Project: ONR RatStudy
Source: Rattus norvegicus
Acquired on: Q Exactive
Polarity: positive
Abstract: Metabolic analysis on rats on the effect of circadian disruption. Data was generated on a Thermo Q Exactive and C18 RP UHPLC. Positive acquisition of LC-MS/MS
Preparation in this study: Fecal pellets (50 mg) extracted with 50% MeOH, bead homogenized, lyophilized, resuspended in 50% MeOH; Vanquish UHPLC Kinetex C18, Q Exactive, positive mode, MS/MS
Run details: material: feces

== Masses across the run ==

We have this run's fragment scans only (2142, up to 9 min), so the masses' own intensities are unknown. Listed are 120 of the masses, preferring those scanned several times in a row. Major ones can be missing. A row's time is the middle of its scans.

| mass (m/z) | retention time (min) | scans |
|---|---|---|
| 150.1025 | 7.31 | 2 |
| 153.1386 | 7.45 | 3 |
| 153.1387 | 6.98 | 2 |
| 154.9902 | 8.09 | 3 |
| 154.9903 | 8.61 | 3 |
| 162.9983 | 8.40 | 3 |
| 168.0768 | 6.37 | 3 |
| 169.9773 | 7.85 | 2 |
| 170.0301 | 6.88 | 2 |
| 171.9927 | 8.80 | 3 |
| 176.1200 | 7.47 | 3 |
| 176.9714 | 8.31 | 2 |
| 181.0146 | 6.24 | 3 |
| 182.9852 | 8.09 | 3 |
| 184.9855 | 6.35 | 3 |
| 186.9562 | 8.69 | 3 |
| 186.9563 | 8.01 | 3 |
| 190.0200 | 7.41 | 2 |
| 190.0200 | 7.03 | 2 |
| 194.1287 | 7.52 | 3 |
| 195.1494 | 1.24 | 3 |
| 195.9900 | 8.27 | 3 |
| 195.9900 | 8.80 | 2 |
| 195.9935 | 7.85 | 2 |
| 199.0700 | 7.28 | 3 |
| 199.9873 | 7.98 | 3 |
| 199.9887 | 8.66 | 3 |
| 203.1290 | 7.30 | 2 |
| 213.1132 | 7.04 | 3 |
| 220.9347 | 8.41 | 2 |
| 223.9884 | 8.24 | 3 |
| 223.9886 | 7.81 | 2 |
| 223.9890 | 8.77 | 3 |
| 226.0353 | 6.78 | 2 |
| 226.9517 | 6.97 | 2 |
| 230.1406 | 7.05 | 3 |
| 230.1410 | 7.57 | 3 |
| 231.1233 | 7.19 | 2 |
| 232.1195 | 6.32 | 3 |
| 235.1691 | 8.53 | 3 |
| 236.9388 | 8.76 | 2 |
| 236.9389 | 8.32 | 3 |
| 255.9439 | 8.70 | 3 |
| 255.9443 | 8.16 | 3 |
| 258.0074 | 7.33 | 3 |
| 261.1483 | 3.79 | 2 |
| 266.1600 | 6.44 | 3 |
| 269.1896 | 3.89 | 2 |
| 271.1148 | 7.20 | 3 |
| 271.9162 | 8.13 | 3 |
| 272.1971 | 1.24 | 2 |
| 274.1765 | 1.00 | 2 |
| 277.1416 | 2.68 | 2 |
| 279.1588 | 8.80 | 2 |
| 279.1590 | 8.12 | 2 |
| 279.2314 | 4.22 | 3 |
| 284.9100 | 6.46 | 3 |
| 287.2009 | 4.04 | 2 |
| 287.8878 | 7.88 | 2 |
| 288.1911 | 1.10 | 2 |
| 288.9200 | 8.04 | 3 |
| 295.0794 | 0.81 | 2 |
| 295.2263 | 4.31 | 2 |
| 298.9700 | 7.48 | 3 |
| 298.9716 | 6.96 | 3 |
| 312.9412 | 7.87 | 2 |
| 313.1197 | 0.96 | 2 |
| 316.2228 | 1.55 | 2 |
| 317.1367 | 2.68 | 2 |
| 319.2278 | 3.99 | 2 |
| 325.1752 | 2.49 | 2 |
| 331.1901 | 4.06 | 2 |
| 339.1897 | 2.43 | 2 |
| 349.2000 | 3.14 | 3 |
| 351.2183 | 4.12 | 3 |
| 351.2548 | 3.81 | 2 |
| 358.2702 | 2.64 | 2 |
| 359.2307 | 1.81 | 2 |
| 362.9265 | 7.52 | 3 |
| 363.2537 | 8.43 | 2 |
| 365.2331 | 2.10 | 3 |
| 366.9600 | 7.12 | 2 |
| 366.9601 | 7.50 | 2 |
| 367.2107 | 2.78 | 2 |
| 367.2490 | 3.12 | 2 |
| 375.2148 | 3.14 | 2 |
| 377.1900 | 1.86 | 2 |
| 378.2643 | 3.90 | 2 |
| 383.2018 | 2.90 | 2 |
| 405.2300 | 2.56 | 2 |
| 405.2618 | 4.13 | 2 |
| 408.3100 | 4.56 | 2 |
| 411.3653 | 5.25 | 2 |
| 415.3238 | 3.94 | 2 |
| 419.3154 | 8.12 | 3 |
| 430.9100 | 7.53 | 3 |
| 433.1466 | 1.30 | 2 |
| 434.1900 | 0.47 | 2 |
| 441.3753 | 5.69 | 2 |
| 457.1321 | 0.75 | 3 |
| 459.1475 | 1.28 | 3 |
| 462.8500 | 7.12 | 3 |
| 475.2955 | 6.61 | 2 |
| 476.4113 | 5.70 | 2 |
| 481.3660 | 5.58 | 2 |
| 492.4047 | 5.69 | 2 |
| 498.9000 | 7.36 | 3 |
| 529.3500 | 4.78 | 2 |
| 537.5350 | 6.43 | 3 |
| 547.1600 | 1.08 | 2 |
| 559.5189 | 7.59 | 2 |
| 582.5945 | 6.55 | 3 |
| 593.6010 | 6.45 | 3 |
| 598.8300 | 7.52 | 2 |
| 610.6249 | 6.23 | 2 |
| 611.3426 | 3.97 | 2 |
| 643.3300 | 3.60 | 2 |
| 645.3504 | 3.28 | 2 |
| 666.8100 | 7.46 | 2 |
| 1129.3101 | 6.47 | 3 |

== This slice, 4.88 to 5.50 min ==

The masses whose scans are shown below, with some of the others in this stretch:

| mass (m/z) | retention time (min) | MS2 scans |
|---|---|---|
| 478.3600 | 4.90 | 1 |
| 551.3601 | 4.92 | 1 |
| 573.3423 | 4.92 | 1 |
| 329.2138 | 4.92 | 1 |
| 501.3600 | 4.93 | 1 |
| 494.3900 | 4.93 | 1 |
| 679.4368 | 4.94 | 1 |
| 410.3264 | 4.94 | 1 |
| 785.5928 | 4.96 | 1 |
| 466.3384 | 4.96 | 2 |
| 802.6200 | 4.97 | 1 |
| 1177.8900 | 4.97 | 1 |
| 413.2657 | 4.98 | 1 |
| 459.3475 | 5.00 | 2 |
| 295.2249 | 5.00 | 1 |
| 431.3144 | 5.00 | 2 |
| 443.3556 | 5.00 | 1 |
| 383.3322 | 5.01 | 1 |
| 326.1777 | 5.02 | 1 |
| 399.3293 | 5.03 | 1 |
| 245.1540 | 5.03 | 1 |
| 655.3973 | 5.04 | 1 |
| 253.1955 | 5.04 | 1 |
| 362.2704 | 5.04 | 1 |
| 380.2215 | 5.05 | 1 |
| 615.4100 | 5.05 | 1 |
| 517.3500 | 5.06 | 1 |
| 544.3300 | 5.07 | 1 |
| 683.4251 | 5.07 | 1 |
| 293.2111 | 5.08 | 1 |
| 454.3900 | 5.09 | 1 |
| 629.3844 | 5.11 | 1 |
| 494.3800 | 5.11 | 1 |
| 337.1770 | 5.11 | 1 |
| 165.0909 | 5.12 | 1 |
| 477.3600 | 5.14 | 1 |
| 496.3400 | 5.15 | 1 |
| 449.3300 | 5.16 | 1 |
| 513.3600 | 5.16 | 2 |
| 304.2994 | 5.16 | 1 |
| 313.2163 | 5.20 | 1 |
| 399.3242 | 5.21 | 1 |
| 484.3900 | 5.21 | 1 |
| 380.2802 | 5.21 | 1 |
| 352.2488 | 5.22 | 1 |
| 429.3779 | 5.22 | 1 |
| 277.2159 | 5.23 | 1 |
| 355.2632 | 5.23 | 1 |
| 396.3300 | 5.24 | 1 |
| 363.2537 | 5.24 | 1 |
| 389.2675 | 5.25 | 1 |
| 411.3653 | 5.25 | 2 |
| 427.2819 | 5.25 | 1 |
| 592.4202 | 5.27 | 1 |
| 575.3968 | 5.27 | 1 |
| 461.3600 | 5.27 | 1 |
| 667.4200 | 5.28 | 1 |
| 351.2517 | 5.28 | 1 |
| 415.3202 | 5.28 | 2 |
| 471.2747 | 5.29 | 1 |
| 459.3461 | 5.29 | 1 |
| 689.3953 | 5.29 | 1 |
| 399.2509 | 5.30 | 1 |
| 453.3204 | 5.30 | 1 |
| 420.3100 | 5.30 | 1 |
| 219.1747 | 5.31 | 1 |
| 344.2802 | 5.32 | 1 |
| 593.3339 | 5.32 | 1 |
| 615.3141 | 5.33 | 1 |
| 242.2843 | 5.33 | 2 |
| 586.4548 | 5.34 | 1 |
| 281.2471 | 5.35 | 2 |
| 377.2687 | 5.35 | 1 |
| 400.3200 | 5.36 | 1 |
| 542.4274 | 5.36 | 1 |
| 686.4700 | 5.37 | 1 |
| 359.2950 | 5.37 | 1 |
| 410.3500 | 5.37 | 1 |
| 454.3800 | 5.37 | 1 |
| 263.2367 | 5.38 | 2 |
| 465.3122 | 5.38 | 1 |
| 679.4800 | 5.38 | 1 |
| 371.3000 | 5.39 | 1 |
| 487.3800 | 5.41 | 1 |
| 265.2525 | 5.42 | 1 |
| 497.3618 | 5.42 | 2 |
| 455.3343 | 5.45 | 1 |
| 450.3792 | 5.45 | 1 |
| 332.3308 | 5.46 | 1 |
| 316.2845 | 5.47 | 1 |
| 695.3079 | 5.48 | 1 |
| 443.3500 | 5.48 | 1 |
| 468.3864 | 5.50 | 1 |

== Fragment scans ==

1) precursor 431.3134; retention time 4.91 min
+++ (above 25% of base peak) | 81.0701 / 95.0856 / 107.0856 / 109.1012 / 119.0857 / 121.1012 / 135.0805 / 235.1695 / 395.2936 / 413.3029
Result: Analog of 9-acetyl-17-hydroxy-10,14-dimethyl-20-oxahexacyclo[11.9.0.0<2,10>.0<4,9>.0<14, 19>.0<19,21>]docosane (CC(=O)C12CCCCC1CC1C3CC4OC45CC(O)CCC5(C)C3CCC12C); mass difference +44.0262, +C2H4O. 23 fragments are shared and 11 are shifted. Likely C27H42O4, observed as [M+H]+. The formula is firmer than the structure.
Peak assignments:
81.0701 C6H9+
95.0856 C7H11+
107.0856 C8H11+
109.1012 C8H13+
119.0857 C9H11+
121.1012 C9H13+
135.0805 C9H11O+
235.1695 C15H23O2+
395.2936 C27H39O2+
413.3029 C27H41O3+

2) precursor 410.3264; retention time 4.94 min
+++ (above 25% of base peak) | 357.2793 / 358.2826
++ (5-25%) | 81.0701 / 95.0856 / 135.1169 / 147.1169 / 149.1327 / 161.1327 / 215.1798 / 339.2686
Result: Deoxycholic acid, C24H40O4, [M+NH4]+, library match (level 2). SMILES C(CC(C)C1CCC2C3CCC4CC(O)CCC4(C)C3CC(O)C12C)C(=O)O Ambiguous: ChenoDeoxyCholic acid (CC(CCC(=O)O)C1CCC2C3C(O)CC4CC(O)CCC4(C)C3CCC12C) fits too. Belongs to Lipids and lipid-like molecules / Steroids and steroid derivatives.
Peak assignments:
81.0701 C6H9+
95.0856 C7H11+
135.1169 C10H15+
147.1169 C11H15+
149.1327 C11H17+
161.1327 C12H17+
215.1798 C16H23+
339.2686 C24H35O+
357.2793 C24H37O2+

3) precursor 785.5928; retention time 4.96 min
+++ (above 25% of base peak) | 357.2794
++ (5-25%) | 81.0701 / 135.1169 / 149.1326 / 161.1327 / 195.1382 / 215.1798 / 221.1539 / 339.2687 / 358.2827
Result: Elutes with scan 2, and together they fit one molecule, C24H40O4, as [M+NH4]+ there and [2M+H]+ here. The ion is then C48H81O8+.
Peak assignments:
81.0701 C6H9+
135.1169 C10H15+
149.1326 C11H17+
161.1327 C12H17+
195.1382 C12H19O2+
215.1798 C16H23+
221.1539 C14H21O2+
339.2687 C24H35O+
357.2794 C24H37O2+

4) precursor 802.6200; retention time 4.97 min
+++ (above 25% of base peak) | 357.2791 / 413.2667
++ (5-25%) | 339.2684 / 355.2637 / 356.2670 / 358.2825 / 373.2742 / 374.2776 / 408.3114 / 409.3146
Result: Comes out with scan 2, and together they fit one molecule, C24H40O4, as [M+NH4]+ there and [2M+NH4]+ here. That would make the ion C48H84NO8+.
Peak assignments:
339.2684 C24H35O+
355.2637 C24H35O2+
357.2791 C24H37O2+
373.2742 C24H37O3+
408.3114 C24H42NO4+
409.3146 C21H45O7+
413.2667 C26H37O4+

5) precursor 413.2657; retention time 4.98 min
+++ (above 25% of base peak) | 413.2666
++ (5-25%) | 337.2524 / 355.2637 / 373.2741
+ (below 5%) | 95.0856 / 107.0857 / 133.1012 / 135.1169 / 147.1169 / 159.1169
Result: Ion formula C24H38NaO4+; adduct and structure open. (p = 1.00). Likely class: Steroids and steroid derivatives.
Peak assignments:
95.0856 C7H11+
107.0857 C8H11+
133.1012 C10H13+
135.1169 C10H15+
147.1169 C11H15+
159.1169 C12H15+
355.2637 C24H35O2+
413.2666 C24H38NaO4+ (precursor)

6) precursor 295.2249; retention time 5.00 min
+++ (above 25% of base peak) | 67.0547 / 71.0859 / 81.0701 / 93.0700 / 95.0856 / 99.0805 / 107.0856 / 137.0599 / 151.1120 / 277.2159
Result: Ion formula C18H31O3+; adduct and structure open. (p = 1.00).
Peak assignments:
67.0547 C5H7+
71.0859 C5H11+
81.0701 C6H9+
93.0700 C7H9+
95.0856 C7H11+
99.0805 C6H11O+
107.0856 C8H11+
137.0599 C8H9O2+
151.1120 C10H15O+
277.2159 C18H29O2+

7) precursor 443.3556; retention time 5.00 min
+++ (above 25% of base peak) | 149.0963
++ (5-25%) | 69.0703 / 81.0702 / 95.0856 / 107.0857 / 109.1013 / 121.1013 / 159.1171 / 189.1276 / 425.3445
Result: Ion formula C29H47O3+; adduct and structure open. (p = 0.99).
Peak assignments:
69.0703 C5H9+
81.0702 C6H9+
95.0856 C7H11+
107.0857 C8H11+
109.1013 C8H13+
121.1013 C9H13+
149.0963 C10H13O+
159.1171 C12H15+
189.1276 C13H17O+
425.3445 C29H45O2+

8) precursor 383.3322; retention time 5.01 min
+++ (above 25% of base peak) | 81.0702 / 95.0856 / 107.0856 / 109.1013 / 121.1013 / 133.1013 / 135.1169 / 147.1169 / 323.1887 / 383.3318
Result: Ion formula C27H43O+; adduct and structure open. (p = 0.96). Likely class: Steroids and steroid derivatives.
Ranked candidates:
0.10 24-oxocholesterol (LMST01010133), CC(C)C(=O)CCC(C)C1CCC2C3CC=C4CC(O)CCC4(C)C3CCC12C as [M+H-H2O]+
0.04 CC(C)C(O)CCC(C)(O)C1CCC2C3CC=C4CC(O)CCC4(C)C3CCC21C as [M+H-2H2O]+
0.03 25-epoxycholesterol, CC(CCC1OC1(C)C)C1CCC2C3CC=C4CC(O)CCC4(C)C3CCC12C as [M+H-H2O]+
0.83 other
Peak assignments:
81.0702 C6H9+
95.0856 C7H11+
107.0856 C8H11+
109.1013 C8H13+
121.1013 C9H13+
133.1013 C10H13+
135.1169 C10H15+
147.1169 C11H15+
383.3318 C27H43O+ (precursor)

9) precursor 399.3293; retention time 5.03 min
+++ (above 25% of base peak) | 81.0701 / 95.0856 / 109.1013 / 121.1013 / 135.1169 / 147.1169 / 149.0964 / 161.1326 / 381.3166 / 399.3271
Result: Ion formula C27H43O2+; adduct and structure open. (p = 0.98).
Peak assignments:
81.0701 C6H9+
95.0856 C7H11+
109.1013 C8H13+
121.1013 C9H13+
135.1169 C10H15+
147.1169 C11H15+
149.0964 C10H13O+
161.1326 C12H17+
381.3166 C27H41O+
399.3271 C27H43O2+ (precursor)

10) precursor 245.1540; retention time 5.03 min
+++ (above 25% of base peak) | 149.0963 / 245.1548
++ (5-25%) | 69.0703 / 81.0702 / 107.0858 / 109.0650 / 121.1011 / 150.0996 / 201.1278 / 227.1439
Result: Ion formula C16H21O2+; adduct and structure open. (p = 1.00). Likely class: Benzopyrans.
Peak assignments:
69.0703 C5H9+
81.0702 C6H9+
107.0858 C8H11+
109.0650 C7H9O+
121.1011 C9H13+
149.0963 C10H13O+
201.1278 C14H17O+
227.1439 C16H19O+
245.1548 C16H21O2+ (precursor)

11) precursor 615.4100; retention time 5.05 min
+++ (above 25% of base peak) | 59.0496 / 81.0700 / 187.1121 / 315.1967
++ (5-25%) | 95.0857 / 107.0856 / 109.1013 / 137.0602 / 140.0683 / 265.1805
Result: Formula candidates: C33H59O10+ 0.49. By mass alone: 109.1013 C8H13+, 107.0856 C8H11+, 95.0857 C7H11+, 81.0700 C6H9+, 59.0496 C3H7O+.

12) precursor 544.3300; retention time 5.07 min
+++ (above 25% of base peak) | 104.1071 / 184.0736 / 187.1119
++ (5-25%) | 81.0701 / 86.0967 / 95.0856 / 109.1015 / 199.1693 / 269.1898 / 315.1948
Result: Formula candidates: C31H46NO7+ 0.13. By mass alone: 109.1015 C8H13+, 104.1071 C5H14NO+, 95.0856 C7H11+, 86.0967 C5H12N+, 81.0701 C6H9+. Possible markers: 104.1071 (choline).

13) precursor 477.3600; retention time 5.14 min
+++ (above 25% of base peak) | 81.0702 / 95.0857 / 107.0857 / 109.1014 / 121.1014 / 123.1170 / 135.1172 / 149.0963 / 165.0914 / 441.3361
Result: Level 4: C29H48O5 | [M+H]+.
Peak assignments:
81.0702 C6H9+
95.0857 C7H11+
107.0857 C8H11+
109.1014 C8H13+
121.1014 C9H13+
123.1170 C9H15+
135.1172 C10H15+
149.0963 C10H13O+
165.0914 C10H13O2+
441.3361 C29H45O3+

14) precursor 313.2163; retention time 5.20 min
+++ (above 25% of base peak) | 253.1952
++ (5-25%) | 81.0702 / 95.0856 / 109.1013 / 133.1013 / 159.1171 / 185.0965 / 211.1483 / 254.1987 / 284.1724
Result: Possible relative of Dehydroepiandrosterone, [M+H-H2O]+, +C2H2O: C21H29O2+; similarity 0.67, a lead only. Formula candidates: C21H29O2+ 0.49. Precursor loses C2H4O2 to 253.1952. By mass alone: 159.1171 C12H15+, 133.1013 C10H13+, 109.1013 C8H13+, 95.0856 C7H11+, 81.0702 C6H9+.

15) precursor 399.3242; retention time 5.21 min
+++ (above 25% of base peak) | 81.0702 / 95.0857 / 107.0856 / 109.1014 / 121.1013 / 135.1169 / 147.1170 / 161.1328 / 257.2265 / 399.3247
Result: Formula C22H42N2O4 ([M+H]+), rings plus double bonds: 3. No structure assigned.
Peak assignments:
81.0702 C6H9+
95.0857 C7H11+
107.0856 C8H11+
109.1014 C8H13+
121.1013 C9H13+
135.1169 C10H15+
147.1170 C11H15+
161.1328 C12H17+
257.2265 C19H29+
399.3247 C22H43N2O4+ (precursor)

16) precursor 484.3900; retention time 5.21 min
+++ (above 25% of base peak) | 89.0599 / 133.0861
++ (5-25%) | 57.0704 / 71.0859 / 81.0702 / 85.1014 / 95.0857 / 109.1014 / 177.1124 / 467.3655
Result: By mass alone: 109.1014 C8H13+, 95.0857 C7H11+, 89.0599 C4H9O2+, 85.1014 C6H13+, 81.0702 C6H9+, 71.0859 C5H11+, 57.0704 C4H9+. Possible markers: 89.0599 (polyethylene glycol unit).

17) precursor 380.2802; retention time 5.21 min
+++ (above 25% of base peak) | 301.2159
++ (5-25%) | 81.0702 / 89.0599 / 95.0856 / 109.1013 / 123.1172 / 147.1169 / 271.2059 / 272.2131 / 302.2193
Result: Likely formula C22H34O4 ([M+NH4]+, ion C22H38NO4+). (p = 0.82). Likely class: Prenol lipids.
Peak assignments:
81.0702 C6H9+
95.0856 C7H11+
109.1013 C8H13+
123.1172 C9H15+
147.1169 C11H15+
271.2059 C19H27O+
272.2131 C19H28O+•
301.2159 C20H29O2+

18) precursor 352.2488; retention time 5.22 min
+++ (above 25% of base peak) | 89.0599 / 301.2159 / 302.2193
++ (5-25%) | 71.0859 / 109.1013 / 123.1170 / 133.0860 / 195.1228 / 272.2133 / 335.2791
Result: Best ion formula, uncertain: C20H34NO4+.

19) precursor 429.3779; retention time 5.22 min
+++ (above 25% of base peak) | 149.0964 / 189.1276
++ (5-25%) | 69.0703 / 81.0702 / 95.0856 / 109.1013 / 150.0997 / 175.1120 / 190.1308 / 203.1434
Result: By mass alone: 109.1013 C8H13+, 95.0856 C7H11+, 81.0702 C6H9+, 69.0703 C5H9+.

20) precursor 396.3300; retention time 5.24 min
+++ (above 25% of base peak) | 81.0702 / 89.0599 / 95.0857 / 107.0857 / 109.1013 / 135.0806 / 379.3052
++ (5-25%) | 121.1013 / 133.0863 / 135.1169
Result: Likely formula C20H42O6 ([M+NH4]+, ion C20H46NO6+). A better scan would help confirm this. (p = 0.71).
Ranked candidates for C20H42O6 [M+NH4]+:
0.11 2-[2-[2-[2-(2-decoxyethoxy)ethoxy]ethoxy]ethoxy]ethanol, CCCCCCCCCCOCCOCCOCCOCCOCCO
0.03 CCCCCCC(C)CCOCCOCCOCCOCCOCCO
0.86 other
Peak assignments:
81.0702 C6H9+
89.0599 C4H9O2+
95.0857 C7H11+
107.0857 C8H11+
109.1013 C8H13+
121.1013 C9H13+
133.0863 C6H13O3+
135.0806 C9H11O+
135.1169 C10H15+
379.3052 C20H43O6+

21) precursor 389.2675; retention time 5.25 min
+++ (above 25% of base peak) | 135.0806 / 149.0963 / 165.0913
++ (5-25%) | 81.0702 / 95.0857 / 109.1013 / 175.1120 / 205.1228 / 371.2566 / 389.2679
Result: Best ion formula, uncertain: C24H37O4+. A better scan would help confirm this. (p = 0.88).
Peak assignments:
81.0702 C6H9+
95.0857 C7H11+
109.1013 C8H13+
135.0806 C9H11O+
149.0963 C10H13O+
165.0913 C10H13O2+
175.1120 C12H15O+
205.1228 C13H17O2+
371.2566 C24H35O3+
389.2679 C24H37O4+ (precursor)

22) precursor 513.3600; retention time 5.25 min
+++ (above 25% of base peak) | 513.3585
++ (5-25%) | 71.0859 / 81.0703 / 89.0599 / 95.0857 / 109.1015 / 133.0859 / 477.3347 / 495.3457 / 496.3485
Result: Best ion formula, uncertain: C32H49O5+. A better scan would help confirm this. (p = 0.67).
Peak assignments:
71.0859 C5H11+
81.0703 C6H9+
95.0857 C7H11+
109.1015 C8H13+
477.3347 C32H45O3+
495.3457 C32H47O4+
513.3585 C32H49O5+ (precursor)

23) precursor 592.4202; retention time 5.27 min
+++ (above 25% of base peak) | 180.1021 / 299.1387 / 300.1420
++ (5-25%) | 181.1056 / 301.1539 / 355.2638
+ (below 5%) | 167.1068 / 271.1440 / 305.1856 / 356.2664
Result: Ion formula C34H58NO7+; adduct and structure open. A better scan would help confirm this. (p = 0.92).
Peak assignments:
167.1068 C10H15O2+
180.1021 C10H14NO2+
299.1387 C14H21NO6+•
301.1539 C14H23NO6+•
355.2638 C24H35O2+

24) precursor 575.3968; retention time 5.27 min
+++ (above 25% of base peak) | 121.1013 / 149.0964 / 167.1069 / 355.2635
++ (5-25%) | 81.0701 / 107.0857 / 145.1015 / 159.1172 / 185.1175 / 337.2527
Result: By mass alone: 159.1172 C12H15+, 145.1015 C11H13+, 121.1013 C9H13+, 107.0857 C8H11+, 81.0701 C6H9+.

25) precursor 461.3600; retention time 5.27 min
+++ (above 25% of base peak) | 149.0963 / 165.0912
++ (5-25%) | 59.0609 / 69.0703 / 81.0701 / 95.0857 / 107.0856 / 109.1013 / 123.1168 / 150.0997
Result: Likely formula C29H48O4 ([M+H]+, ion C29H49O4+). (p = 0.87). Likely class: Prenol lipids.
Ranked candidates for C29H48O4 [M+H]+:
0.25 13'-carboxy-alpha-tocopherol, Cc1c(C)c2c(c(C)c1O)CCC(C)(CCCC(C)CCCC(C)CCCC(C)C(=O)O)O2
0.04 CC(=CCCC(C)(O)CCc1c(C)c(O)c(C)c(C)c1O)CCC=C(C)CCCC(C)(C)O
0.71 other
Peak assignments:
69.0703 C5H9+
81.0701 C6H9+
95.0857 C7H11+
107.0856 C8H11+
109.1013 C8H13+
123.1168 C9H15+
149.0963 C10H13O+
165.0912 C10H13O2+

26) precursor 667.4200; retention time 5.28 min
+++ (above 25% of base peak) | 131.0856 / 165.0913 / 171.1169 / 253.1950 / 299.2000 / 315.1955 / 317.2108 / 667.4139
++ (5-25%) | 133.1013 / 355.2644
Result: Formula candidates: C40H59O8+ 0.18. By mass alone: 171.1169 C13H15+, 133.1013 C10H13+, 131.0856 C10H11+.

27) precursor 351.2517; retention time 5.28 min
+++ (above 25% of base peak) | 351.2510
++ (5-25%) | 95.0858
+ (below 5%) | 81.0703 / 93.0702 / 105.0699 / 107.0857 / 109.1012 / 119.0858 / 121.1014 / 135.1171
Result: A weak lead: MG 18:3;O, C21H36O5, [M+H-H2O]+. (p = 0.61).
Peak assignments:
81.0703 C6H9+
93.0702 C7H9+
95.0858 C7H11+
105.0699 C8H9+
107.0857 C8H11+
109.1012 C8H13+
119.0858 C9H11+
121.1014 C9H13+
135.1171 C10H15+
351.2510 C21H35O4+ (precursor)

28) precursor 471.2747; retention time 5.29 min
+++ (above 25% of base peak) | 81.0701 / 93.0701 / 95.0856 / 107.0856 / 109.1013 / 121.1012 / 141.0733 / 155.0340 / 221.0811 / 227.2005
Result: Best ion formula, uncertain: C28H39O6+. (p = 0.57).
Peak assignments:
81.0701 C6H9+
93.0701 C7H9+
95.0856 C7H11+
107.0856 C8H11+
109.1013 C8H13+
121.1012 C9H13+
155.0340 C7H7O4+
221.0811 C12H13O4+
227.2005 C14H27O2+

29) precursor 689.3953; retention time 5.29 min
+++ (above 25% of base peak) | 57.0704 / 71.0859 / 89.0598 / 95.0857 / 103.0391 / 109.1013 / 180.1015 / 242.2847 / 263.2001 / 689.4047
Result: By mass alone: 109.1013 C8H13+, 103.0391 C4H7O3+, 95.0857 C7H11+, 89.0598 C4H9O2+, 71.0859 C5H11+, 57.0704 C4H9+. Possible markers: 89.0598 (polyethylene glycol unit).

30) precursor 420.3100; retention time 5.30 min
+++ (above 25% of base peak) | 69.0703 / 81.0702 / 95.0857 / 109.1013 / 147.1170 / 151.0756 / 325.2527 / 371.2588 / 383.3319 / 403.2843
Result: Ion formula C25H42NO4+; adduct and structure open. (p = 0.92). Likely class: Steroids and steroid derivatives.
Peak assignments:
69.0703 C5H9+
81.0702 C6H9+
95.0857 C7H11+
109.1013 C8H13+
147.1170 C11H15+
151.0756 C9H11O2+
325.2527 C23H33O+
371.2588 C24H35O3+
403.2843 C25H39O4+

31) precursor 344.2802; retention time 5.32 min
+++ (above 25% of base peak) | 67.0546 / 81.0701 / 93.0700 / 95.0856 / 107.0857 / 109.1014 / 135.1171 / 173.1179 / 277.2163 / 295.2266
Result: Likely formula C19H34O4 ([M+NH4]+, ion C19H38NO4+). (p = 0.94). Likely class: Fatty Acyls.
Peak assignments:
67.0546 C5H7+
81.0701 C6H9+
93.0700 C7H9+
95.0856 C7H11+
107.0857 C8H11+
109.1014 C8H13+
135.1171 C10H15+
173.1179 C9H17O3+
277.2163 C18H29O2+
295.2266 C18H31O3+

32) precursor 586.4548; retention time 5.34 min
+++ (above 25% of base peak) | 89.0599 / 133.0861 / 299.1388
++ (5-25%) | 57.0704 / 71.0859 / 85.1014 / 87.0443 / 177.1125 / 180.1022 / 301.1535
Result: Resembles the [M+NH4]+ spectrum of Polidocanol (CCCCCCCCCCCCOCCOCCOCCOCCOCCOCCOCCOCCOCCO, m/z 600.4681); the precursor differs by -CH2. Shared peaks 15, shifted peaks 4. That gives C29H60O10 ([M+NH4]+). The scaffold is a hypothesis.
Peak assignments:
57.0704 C4H9+
71.0859 C5H11+
85.1014 C6H13+
87.0443 C4H7O2+
89.0599 C4H9O2+
133.0861 C6H13O3+
177.1125 C8H17O4+

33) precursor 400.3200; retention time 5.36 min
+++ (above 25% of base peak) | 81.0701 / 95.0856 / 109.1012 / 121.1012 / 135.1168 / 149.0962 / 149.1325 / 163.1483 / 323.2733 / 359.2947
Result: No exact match. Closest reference: a known compound, CC(CCC(=O)O)C1CCC2C3CCC4CC(NCC(=O)O)CCC4(C)C3CCC12C ([M+H]+ 434.3265), shifted by -34.0055 (-H2O2). 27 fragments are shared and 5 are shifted. Formula C26H41NO2, [M+H]+. The scaffold is a hypothesis.
Peak assignments:
81.0701 C6H9+
95.0856 C7H11+
109.1012 C8H13+
121.1012 C9H13+
135.1168 C10H15+
149.1325 C11H17+
163.1483 C12H19+
323.2733 C24H35+
359.2947 C24H39O2+

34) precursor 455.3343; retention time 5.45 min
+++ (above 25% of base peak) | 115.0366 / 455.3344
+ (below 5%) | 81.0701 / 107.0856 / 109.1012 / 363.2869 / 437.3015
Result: Likely formula C24H48O6 ([M+Na]+, ion C24H48NaO6+). (p = 0.97).
Peak assignments:
115.0366 C3H8NaO3+
363.2869 C21H40NaO3+
455.3344 C24H48NaO6+ (precursor)

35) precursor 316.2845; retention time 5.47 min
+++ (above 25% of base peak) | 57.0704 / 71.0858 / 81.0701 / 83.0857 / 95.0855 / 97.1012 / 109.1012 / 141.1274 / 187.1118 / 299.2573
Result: Likely formula C18H34O3 ([M+NH4]+, ion C18H38NO3+). (p = 0.97).
Ranked candidates for C18H34O3 [M+NH4]+:
0.08 10-Oxooctadecanoic acid, CCCCCCCCC(=O)CCCCCCCCC(=O)O
0.05 13-oxo-octadecanoic acid, CCCCCC(=O)CCCCCCCCCCCC(=O)O
0.04 9-Oxooctadecanoic acid, CCCCCCCCCC(=O)CCCCCCCC(=O)O
0.04 8-oxo-octadecanoic acid, CCCCCCCCCCC(=O)CCCCCCC(=O)O
0.03 6-keto stearic acid, CCCCCCCCCCCCC(=O)CCCCC(=O)O
0.76 other
Peak assignments:
57.0704 C4H9+
71.0858 C5H11+
81.0701 C6H9+
83.0857 C6H11+
95.0855 C7H11+
97.1012 C7H13+
109.1012 C8H13+
141.1274 C9H17O+
299.2573 C18H35O3+

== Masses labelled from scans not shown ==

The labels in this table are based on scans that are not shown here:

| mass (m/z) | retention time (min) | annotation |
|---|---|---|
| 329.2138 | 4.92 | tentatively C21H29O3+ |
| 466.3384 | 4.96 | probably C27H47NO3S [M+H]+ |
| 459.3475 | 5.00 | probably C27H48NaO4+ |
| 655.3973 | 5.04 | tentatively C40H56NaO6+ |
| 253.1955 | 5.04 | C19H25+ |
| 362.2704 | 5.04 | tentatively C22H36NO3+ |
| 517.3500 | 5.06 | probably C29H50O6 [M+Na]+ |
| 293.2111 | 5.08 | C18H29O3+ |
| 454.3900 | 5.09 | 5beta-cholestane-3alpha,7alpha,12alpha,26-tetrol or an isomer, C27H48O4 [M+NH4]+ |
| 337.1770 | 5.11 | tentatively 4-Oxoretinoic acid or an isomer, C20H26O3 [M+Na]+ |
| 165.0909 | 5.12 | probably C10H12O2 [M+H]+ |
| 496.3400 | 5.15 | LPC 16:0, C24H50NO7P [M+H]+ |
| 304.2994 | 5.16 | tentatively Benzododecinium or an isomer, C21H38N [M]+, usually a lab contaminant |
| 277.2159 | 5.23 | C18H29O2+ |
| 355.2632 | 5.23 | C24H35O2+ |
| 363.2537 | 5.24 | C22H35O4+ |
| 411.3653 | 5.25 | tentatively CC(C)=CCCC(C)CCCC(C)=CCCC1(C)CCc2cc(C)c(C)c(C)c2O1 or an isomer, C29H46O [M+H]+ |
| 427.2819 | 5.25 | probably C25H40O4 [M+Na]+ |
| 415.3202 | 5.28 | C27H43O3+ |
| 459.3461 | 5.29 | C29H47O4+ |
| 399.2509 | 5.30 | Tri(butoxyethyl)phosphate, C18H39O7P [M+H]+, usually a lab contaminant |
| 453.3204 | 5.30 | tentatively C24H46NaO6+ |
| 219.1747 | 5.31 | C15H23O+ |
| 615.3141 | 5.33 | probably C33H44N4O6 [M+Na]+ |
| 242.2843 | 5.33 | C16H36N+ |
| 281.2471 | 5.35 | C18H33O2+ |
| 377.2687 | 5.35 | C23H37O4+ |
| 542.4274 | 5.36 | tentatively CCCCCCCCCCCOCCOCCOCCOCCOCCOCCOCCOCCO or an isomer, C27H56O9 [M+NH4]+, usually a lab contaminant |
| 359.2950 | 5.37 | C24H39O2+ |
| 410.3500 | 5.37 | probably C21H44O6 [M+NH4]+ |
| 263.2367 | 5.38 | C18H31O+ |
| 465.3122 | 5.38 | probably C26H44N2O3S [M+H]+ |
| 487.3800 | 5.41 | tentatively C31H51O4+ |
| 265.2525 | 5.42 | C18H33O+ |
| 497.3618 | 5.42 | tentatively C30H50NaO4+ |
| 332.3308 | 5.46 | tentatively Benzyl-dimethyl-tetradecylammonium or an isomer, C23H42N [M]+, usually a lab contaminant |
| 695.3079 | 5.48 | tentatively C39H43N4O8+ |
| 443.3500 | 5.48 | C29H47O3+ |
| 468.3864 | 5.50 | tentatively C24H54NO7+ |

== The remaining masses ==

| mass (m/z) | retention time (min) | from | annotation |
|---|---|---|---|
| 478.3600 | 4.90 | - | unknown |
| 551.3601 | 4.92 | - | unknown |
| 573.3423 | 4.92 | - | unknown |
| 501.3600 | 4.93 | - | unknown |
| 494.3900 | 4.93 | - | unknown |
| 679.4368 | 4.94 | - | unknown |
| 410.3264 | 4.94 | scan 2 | putatively Deoxycholic acid or an isomer, C24H40O4 [M+NH4]+ |
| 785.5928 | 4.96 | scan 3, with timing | probably [2M+H]+ of the molecule that gives 410.3264 (putatively Deoxycholic acid or an isomer) |
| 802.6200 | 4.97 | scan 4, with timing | probably [2M+NH4]+ of the molecule that gives 410.3264 (putatively Deoxycholic acid or an isomer) |
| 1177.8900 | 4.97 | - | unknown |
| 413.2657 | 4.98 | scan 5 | C24H38NaO4+ |
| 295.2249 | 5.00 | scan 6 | C18H31O3+ |
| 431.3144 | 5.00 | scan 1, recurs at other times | probably C27H42O4 [M+H]+ (perhaps background, or a peak's tail) |
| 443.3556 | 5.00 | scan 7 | C29H47O3+ |
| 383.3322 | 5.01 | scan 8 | C27H43O+ |
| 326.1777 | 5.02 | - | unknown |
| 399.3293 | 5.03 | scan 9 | C27H43O2+ |
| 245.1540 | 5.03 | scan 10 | C16H21O2+ |
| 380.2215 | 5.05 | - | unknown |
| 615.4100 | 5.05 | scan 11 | unknown |
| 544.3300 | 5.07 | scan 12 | unknown |
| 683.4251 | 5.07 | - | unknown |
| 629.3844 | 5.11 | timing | probably [2M+H]+ of the molecule that gives 337.1770 (tentatively 4-Oxoretinoic acid or an isomer) |
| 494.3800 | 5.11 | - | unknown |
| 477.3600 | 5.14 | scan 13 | probably C29H48O5 [M+H]+ |
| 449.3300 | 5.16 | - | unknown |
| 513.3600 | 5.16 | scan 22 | tentatively C32H49O5+ |
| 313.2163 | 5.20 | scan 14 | unknown |
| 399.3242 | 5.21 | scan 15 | probably C22H42N2O4 [M+H]+ |
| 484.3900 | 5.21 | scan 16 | unknown |
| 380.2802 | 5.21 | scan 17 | probably C22H34O4 [M+NH4]+ |
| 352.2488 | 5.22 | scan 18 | tentatively C20H34NO4+ |
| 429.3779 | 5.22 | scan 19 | unknown |
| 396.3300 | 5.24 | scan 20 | probably C20H42O6 [M+NH4]+ |
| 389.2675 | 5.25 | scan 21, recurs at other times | tentatively C24H37O4+ (perhaps background, or a peak's tail) |
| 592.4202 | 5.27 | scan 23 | probably C34H58NO7+ |
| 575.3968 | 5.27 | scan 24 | unknown |
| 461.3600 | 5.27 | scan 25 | probably C29H48O4 [M+H]+ |
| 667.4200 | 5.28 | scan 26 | unknown |
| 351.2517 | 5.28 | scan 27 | tentatively MG 18:3;O, C21H36O5 [M+H-H2O]+ |
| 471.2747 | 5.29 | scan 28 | tentatively C28H39O6+ |
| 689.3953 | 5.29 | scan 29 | unknown |
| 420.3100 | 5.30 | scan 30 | C25H42NO4+ |
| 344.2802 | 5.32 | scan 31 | probably C19H34O4 [M+NH4]+ |
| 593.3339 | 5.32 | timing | probably [M+H]+ of the molecule that gives 615.3141 (C33H44N4O6) |
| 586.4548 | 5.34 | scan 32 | probably C29H60O10 [M+NH4]+ |
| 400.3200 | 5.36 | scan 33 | probably C26H41NO2 [M+H]+ |
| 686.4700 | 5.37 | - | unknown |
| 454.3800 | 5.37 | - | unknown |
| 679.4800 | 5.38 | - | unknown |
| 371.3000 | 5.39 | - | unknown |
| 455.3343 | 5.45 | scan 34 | probably C24H48O6 [M+Na]+ |
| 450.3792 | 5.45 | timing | probably [M+NH4]+ of the molecule that gives 455.3343 (C24H48O6) |
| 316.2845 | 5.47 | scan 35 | probably C18H34O3 [M+NH4]+ |

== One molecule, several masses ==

- At 4.94 min, 3 masses probably come from one molecule, putatively Deoxycholic acid or an isomer (C24H40O4): 410.3264 [M+NH4]+, 785.5928 [2M+H]+ and 802.6200 [2M+NH4]+.
- At 5.11 min, 2 masses probably come from one molecule, tentatively 4-Oxoretinoic acid or an isomer (C20H26O3): 337.1770 [M+Na]+ and 629.3844 [2M+H]+.
- At 5.33 min, 2 masses probably come from one molecule, C33H44N4O6: 615.3141 [M+Na]+ and 593.3339 [M+H]+.
- At 5.45 min, 2 masses probably come from one molecule, C24H48O6: 455.3343 [M+Na]+ and 450.3792 [M+NH4]+.